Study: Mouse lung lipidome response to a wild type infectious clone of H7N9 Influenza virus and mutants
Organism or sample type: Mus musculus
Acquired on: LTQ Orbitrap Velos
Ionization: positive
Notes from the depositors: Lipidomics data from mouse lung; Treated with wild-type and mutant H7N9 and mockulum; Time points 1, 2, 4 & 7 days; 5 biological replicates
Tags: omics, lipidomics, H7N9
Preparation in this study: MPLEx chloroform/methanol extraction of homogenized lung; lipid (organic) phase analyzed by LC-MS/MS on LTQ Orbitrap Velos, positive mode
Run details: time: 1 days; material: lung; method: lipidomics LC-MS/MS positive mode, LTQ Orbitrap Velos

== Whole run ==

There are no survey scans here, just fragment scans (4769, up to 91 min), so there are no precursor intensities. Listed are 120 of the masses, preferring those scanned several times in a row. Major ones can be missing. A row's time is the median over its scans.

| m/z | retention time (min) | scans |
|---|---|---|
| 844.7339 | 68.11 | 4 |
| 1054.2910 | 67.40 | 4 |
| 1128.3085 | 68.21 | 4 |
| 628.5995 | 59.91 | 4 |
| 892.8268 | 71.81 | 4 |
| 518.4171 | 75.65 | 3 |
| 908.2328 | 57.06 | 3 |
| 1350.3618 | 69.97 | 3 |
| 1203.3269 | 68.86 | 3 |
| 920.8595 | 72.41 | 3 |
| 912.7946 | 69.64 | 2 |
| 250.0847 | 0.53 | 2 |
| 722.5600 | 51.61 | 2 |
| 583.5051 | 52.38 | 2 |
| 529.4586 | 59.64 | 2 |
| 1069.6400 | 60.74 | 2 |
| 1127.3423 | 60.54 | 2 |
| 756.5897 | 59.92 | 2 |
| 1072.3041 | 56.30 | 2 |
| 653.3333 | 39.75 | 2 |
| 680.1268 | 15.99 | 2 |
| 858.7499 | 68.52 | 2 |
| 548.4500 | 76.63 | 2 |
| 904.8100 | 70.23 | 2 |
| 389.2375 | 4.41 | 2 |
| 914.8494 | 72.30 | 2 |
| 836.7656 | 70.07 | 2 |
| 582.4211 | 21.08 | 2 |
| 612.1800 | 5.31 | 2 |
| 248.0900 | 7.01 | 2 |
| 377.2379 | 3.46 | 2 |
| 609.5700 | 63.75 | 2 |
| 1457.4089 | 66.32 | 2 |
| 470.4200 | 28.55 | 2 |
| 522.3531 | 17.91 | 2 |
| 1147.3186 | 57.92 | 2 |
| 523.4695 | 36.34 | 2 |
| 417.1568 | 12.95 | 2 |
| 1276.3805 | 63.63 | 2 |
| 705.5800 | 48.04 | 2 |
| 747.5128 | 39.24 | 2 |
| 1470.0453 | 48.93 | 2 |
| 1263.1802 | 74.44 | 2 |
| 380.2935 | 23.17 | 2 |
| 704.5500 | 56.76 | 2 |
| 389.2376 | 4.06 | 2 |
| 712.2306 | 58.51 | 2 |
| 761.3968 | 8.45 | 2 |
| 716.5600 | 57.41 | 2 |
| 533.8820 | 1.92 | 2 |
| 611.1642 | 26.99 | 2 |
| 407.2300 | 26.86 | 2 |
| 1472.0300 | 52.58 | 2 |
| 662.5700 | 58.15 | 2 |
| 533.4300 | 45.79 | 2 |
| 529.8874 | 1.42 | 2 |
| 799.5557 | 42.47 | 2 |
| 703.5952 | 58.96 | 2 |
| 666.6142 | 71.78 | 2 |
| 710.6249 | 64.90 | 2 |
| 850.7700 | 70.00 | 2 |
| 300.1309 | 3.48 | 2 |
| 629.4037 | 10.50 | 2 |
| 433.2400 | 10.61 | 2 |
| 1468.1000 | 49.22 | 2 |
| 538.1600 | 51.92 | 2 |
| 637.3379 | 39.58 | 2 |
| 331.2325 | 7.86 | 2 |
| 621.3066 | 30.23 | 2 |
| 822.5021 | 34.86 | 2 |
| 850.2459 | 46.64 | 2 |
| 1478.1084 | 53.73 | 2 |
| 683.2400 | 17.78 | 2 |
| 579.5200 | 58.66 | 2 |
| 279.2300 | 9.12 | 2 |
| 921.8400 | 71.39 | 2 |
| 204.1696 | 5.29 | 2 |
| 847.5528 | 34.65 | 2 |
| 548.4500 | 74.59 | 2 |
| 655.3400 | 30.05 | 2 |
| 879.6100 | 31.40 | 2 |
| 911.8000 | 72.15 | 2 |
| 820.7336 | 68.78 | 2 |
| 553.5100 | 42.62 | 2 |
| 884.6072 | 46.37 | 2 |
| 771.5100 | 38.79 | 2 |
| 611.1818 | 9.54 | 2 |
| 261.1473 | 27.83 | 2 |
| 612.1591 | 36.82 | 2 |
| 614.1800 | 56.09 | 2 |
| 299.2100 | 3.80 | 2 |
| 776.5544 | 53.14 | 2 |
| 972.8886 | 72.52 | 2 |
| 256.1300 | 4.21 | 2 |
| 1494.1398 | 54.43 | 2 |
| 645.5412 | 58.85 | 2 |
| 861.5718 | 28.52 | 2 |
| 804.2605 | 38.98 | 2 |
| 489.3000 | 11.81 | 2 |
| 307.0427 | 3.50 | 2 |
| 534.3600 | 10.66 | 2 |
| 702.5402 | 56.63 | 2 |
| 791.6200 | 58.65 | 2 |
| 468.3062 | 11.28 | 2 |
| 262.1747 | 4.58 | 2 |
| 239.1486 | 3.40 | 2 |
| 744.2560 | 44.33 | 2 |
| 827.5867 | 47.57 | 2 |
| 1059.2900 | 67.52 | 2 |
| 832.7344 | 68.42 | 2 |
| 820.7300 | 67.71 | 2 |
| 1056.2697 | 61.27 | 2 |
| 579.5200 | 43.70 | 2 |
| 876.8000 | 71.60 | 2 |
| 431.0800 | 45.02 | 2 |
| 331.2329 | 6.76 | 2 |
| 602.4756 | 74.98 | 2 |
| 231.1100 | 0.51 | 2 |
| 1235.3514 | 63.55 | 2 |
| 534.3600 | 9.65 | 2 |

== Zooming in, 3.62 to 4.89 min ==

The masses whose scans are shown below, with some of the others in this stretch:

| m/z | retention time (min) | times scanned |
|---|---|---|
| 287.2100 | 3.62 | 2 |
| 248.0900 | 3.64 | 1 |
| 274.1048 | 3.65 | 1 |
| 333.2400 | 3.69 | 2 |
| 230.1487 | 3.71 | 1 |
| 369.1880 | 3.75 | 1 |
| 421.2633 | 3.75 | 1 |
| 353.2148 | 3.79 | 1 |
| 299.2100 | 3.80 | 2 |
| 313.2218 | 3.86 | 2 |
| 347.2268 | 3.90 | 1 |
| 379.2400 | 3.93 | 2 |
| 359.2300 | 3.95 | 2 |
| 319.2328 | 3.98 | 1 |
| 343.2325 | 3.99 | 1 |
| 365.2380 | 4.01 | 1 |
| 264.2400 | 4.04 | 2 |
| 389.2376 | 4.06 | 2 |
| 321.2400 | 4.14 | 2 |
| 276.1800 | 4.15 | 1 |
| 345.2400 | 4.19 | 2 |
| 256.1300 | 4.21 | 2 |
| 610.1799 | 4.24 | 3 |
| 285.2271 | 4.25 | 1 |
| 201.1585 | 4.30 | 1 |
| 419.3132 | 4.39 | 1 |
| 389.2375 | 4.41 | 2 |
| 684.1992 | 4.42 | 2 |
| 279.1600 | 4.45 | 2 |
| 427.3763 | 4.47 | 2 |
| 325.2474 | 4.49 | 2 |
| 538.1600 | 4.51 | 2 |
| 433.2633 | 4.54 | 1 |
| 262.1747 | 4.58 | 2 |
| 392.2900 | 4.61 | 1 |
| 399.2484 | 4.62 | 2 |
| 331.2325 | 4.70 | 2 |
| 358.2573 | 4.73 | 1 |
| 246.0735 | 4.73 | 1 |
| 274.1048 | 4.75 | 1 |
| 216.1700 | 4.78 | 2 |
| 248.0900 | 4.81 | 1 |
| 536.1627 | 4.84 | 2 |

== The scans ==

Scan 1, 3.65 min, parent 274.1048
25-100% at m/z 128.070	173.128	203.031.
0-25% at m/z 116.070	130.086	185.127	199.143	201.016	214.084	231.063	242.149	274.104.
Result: By mass alone: 116.070 C5H10NO2+.

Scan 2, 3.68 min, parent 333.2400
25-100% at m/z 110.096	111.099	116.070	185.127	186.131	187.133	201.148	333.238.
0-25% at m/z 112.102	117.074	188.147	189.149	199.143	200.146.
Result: By mass alone: 116.070 C5H10NO2+, 110.096 C7H12N+.

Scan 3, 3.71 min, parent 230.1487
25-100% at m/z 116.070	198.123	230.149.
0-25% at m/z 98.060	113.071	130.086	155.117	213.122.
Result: Ion formula C10H20N3O3+; adduct and structure open.
Fragment ions: 116.070 C5H10NO2+ loss of C5H10N2O | 130.086 C6H12NO2+ loss of C4H8N2O | 155.117 C8H15N2O+ loss of C2H5NO2 | 198.123 C9H16N3O2+ loss of CH4O | 213.122 C10H17N2O3+ loss of NH3 | 230.149 precursor

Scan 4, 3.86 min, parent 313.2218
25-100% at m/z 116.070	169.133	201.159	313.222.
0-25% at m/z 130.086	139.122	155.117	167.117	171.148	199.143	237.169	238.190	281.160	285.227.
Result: By mass alone: 116.070 C5H10NO2+. Tentative formulas, best first: C15H29N4O3+ 0.39.

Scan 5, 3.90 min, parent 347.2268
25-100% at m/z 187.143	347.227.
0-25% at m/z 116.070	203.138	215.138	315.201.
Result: Tentative formulas, best first: C15H31N4O5+ 0.82. If right, neutral C15H30N4O5, [M+H]+. If C15H31N4O5+: peaks explained: 215.138 C10H19N2O3+, 203.138 C9H19N2O3+, 187.143 C9H19N2O2+, 116.070 C5H10NO2+.

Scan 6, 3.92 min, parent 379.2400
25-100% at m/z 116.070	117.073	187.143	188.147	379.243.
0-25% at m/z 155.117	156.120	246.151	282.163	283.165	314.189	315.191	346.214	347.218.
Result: By mass alone: 116.070 C5H10NO2+. Tentative formulas, best first: C21H35N2O2S+ 0.19.

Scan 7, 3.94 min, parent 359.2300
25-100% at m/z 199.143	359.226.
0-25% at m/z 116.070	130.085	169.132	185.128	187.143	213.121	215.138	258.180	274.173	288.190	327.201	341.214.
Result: By mass alone: 116.070 C5H10NO2+. Tentative formulas, best first: C21H31N2O3+ 0.12.

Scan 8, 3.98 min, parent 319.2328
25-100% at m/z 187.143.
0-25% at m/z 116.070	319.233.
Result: Ion C14H31N4O4+, likely [M+H]+ of C14H30N4O4; structure open.
Structure candidates for C14H30N4O4 [M+H]+, most likely first: 0.20 COC(=O)NCCCNCCCCNCCCNC(=O)OC (in silico) | 0.80 other
Fragment ions: 116.070 C5H10NO2+ | 187.143 C9H19N2O2+ loss of C5H12N2O2 | 319.233 precursor

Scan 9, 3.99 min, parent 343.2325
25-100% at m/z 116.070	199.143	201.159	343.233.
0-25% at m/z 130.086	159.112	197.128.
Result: Tentative formulas, best first: C16H31N4O4+ 0.72. If right, neutral C16H30N4O4, [M+H]+. If C16H31N4O4+: fragments: 201.159 C10H21N2O2+, 199.143 C10H19N2O2+, 197.128 C10H17N2O2+, 130.086 C6H12NO2+, 116.070 C5H10NO2+.

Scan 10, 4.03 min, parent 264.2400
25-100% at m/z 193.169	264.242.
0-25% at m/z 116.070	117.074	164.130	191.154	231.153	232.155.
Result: Ion formula probably C16H30N3+.
Fragment ions: 191.154 C12H19N2+ loss of C4H11N | 193.169 C12H21N2+ loss of C4H9N | 264.242 precursor

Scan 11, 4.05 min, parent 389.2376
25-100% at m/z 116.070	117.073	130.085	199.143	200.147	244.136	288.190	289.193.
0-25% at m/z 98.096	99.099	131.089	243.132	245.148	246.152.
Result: By mass alone: 116.070 C5H10NO2+, 98.096 C6H12N+.

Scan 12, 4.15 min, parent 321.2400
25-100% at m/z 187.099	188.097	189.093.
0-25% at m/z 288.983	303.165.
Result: Ion formula probably C20H33O3+. This scan alone may not settle the call. Much of the strong signal is not assigned to this ion.

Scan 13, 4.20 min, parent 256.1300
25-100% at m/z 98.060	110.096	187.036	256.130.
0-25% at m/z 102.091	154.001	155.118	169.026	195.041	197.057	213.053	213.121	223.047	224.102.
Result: By mass alone: 155.118 C8H15N2O+, 110.096 C7H12N+, 102.091 C5H12NO+, 98.060 C5H8NO+.

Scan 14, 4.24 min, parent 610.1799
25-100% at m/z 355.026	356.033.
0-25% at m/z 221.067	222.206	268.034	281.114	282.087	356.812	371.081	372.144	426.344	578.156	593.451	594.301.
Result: Reads as siloxane background ion. This scan alone may not settle the call.

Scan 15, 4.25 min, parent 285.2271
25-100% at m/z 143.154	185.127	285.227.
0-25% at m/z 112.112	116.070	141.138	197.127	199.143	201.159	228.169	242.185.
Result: Tentative formulas, best first: C14H29N4O2+ 0.69. If right, neutral C14H28N4O2, [M+H]+. If C14H29N4O2+: assigned product ions: 228.169 C11H22N3O2+, 201.159 C10H21N2O2+, 199.143 C10H19N2O2+, 197.127 C10H17N2O2+, 185.127 C9H17N2O2+, 143.154 C8H19N2+, 141.138 C8H17N2+, 116.070 C5H10NO2+.

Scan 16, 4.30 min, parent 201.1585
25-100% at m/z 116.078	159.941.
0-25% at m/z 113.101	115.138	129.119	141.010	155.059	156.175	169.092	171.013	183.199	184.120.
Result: Ion formula probably C10H21N2O2+. This scan alone may not settle the call. Much of the strong signal is not assigned to this ion.

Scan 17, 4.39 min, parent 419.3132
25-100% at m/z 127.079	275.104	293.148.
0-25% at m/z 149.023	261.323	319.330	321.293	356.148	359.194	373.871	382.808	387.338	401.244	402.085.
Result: Ion formula probably C26H43O4+. This scan alone may not settle the call. Much of the strong signal is not assigned to this ion.

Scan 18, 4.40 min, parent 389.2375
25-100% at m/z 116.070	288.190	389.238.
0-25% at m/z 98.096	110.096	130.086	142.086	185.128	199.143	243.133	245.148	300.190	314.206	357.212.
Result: By mass alone: 116.070 C5H10NO2+, 98.096 C6H12N+. Tentative formulas, best first: C17H33N4O6+ 0.32.

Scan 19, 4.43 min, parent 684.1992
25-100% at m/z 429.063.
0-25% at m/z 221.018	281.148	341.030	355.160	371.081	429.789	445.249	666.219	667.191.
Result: Reads as siloxane background ion. This scan alone may not settle the call.

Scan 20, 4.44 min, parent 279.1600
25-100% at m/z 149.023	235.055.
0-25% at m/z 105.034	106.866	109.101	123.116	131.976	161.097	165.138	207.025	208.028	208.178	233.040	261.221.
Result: By mass alone: 165.138 C10H17N2+, 123.116 C9H15+, 109.101 C8H13+.

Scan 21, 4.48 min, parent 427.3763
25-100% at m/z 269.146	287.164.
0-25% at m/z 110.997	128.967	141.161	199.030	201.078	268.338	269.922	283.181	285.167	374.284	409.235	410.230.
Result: Ion formula C26H51O4+; adduct and structure open. This scan alone may not settle the call. Much of the strong signal is not assigned to this ion.

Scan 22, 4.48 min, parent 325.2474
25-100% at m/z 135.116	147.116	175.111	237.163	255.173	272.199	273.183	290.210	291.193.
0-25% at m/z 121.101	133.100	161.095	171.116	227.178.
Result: Ion formula probably C18H33N2O3+. This scan alone may not settle the call.
Fragment ions: 121.101 C9H13+ | 133.100 C10H13+ loss of C8H20N2O3 | 135.116 C10H15+ loss of C8H18N2O3 | 147.116 C11H15+ loss of C7H18N2O3 | 161.095 C11H13O+ | 171.116 C13H15+ | 175.111 C12H15O+ | 227.178 C17H23+ | 272.199 C18H26NO+ loss of 2 H2O + NH3 | 290.210 C18H28NO2+ loss of H2O + NH3

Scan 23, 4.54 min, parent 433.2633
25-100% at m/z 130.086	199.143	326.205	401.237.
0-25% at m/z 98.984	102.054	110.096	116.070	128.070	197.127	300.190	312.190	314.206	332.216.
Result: Precursor loses CH4O to 401.237. By mass alone: 116.070 C5H10NO2+, 110.096 C7H12N+, 102.054 C4H8NO2+. Tentative formulas, best first: C19H37N4O7+ 0.14.

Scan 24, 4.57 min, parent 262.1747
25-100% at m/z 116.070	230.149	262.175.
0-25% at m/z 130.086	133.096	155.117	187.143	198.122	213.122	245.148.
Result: Ion C11H24N3O4+, likely [M+H]+ of C11H23N3O4; structure open.
Structure candidates for C11H23N3O4 [M+H]+, most likely first: 0.22 COC(=O)NCCCCNCCCNC(=O)OC (in silico) | 0.78 other
Fragment ions: 116.070 C5H10NO2+ loss of C6H14N2O2 | 130.086 C6H12NO2+ loss of C5H12N2O2 | 133.096 C5H13N2O2+ loss of C6H11NO2 | 198.122 C9H16N3O2+ | 230.149 C10H20N3O3+ loss of CH4O | 245.148 C11H21N2O4+ loss of NH3 | 262.175 precursor

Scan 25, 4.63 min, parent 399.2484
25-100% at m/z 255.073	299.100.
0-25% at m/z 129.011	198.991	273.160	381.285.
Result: Ion formula C18H40O7P+; adduct and structure open. This scan alone may not settle the call. Much of the strong signal is not assigned to this ion.

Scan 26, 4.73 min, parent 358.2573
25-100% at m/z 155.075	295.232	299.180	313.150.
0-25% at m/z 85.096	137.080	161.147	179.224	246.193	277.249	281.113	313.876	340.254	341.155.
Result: Ion formula probably C19H36NO5+. This scan alone may not settle the call. Much of the strong signal is not assigned to this ion.

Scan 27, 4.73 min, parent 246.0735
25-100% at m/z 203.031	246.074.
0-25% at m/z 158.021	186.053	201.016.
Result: Precursor loses C2H7N to 201.016, C2H4O2 to 186.053.

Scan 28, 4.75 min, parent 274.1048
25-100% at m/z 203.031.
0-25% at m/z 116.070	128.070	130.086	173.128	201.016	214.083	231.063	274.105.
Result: By mass alone: 128.070 C6H10NO2+.

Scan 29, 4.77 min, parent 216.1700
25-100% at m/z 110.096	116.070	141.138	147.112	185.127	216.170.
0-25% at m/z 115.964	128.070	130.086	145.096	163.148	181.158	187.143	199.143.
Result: Ion C10H22N3O2+, likely [M+H]+ of C10H21N3O2; structure open.
Fragment ions: 110.096 C7H12N+ loss of C3H10N2O2 | 116.070 C5H10NO2+ loss of C5H12N2 | 128.070 C6H10NO2+ loss of C4H12N2 | 130.086 C6H12NO2+ loss of C4H10N2 | 141.138 C8H17N2+ loss of C2H5NO2 | 145.096 C6H13N2O2+ loss of C4H9N | 147.112 C6H15N2O2+ loss of C4H7N | 185.127 C9H17N2O2+ loss of CH5N | 187.143 C9H19N2O2+ loss of CH3N | 199.143 C10H19N2O2+ loss of NH3 | 216.170 precursor

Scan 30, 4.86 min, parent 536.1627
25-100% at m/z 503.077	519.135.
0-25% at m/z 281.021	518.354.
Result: Reads as siloxane background ion. This scan alone may not settle the call.

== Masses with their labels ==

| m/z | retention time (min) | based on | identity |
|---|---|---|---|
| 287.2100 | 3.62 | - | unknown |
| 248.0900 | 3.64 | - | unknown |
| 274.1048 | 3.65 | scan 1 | unknown |
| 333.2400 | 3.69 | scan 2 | unknown |
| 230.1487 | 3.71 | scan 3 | C10H20N3O3+ |
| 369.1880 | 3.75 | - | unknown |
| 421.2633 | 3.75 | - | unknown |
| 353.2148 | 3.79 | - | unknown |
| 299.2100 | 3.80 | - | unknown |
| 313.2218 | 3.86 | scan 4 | unknown |
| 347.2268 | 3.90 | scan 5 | unknown |
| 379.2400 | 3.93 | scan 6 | unknown |
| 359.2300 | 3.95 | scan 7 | unknown |
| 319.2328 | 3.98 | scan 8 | probably C14H30N4O4 [M+H]+ |
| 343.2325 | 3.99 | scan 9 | unknown |
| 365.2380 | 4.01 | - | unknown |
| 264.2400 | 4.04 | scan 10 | tentatively C16H30N3+ |
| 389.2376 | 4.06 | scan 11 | unknown |
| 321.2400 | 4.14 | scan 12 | tentatively C20H33O3+ (the spectrum may be mixed) |
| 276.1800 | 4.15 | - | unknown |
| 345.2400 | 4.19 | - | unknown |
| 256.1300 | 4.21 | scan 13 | unknown |
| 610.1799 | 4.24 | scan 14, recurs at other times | probably a siloxane background ion (perhaps background, or a peak's tail) |
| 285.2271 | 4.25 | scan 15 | unknown |
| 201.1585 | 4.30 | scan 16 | tentatively C10H21N2O2+ (the spectrum may be mixed) |
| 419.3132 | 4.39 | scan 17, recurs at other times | tentatively C26H43O4+ (the spectrum may be mixed) (perhaps background, or a peak's tail) |
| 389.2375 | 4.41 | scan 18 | unknown |
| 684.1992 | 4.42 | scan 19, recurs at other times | probably a siloxane background ion (perhaps background, or a peak's tail) |
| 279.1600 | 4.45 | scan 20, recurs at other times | unknown (perhaps background, or a peak's tail) |
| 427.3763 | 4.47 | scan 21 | probably C26H51O4+ (the spectrum may be mixed) |
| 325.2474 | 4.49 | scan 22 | tentatively C18H33N2O3+ |
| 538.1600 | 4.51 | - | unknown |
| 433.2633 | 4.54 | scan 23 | unknown |
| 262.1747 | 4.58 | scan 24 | probably C11H23N3O4 [M+H]+ |
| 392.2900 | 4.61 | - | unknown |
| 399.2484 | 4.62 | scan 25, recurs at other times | probably C18H40O7P+ (the spectrum may be mixed) (perhaps background, or a peak's tail) |
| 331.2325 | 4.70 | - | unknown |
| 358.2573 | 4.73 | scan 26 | tentatively C19H36NO5+ (the spectrum may be mixed) |
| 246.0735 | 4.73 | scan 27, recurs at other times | unknown (perhaps background, or a peak's tail) |
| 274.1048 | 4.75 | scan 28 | unknown |
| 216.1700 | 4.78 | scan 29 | probably C10H21N3O2 [M+H]+ |
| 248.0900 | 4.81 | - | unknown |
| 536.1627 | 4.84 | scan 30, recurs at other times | probably a siloxane background ion (perhaps background, or a peak's tail) |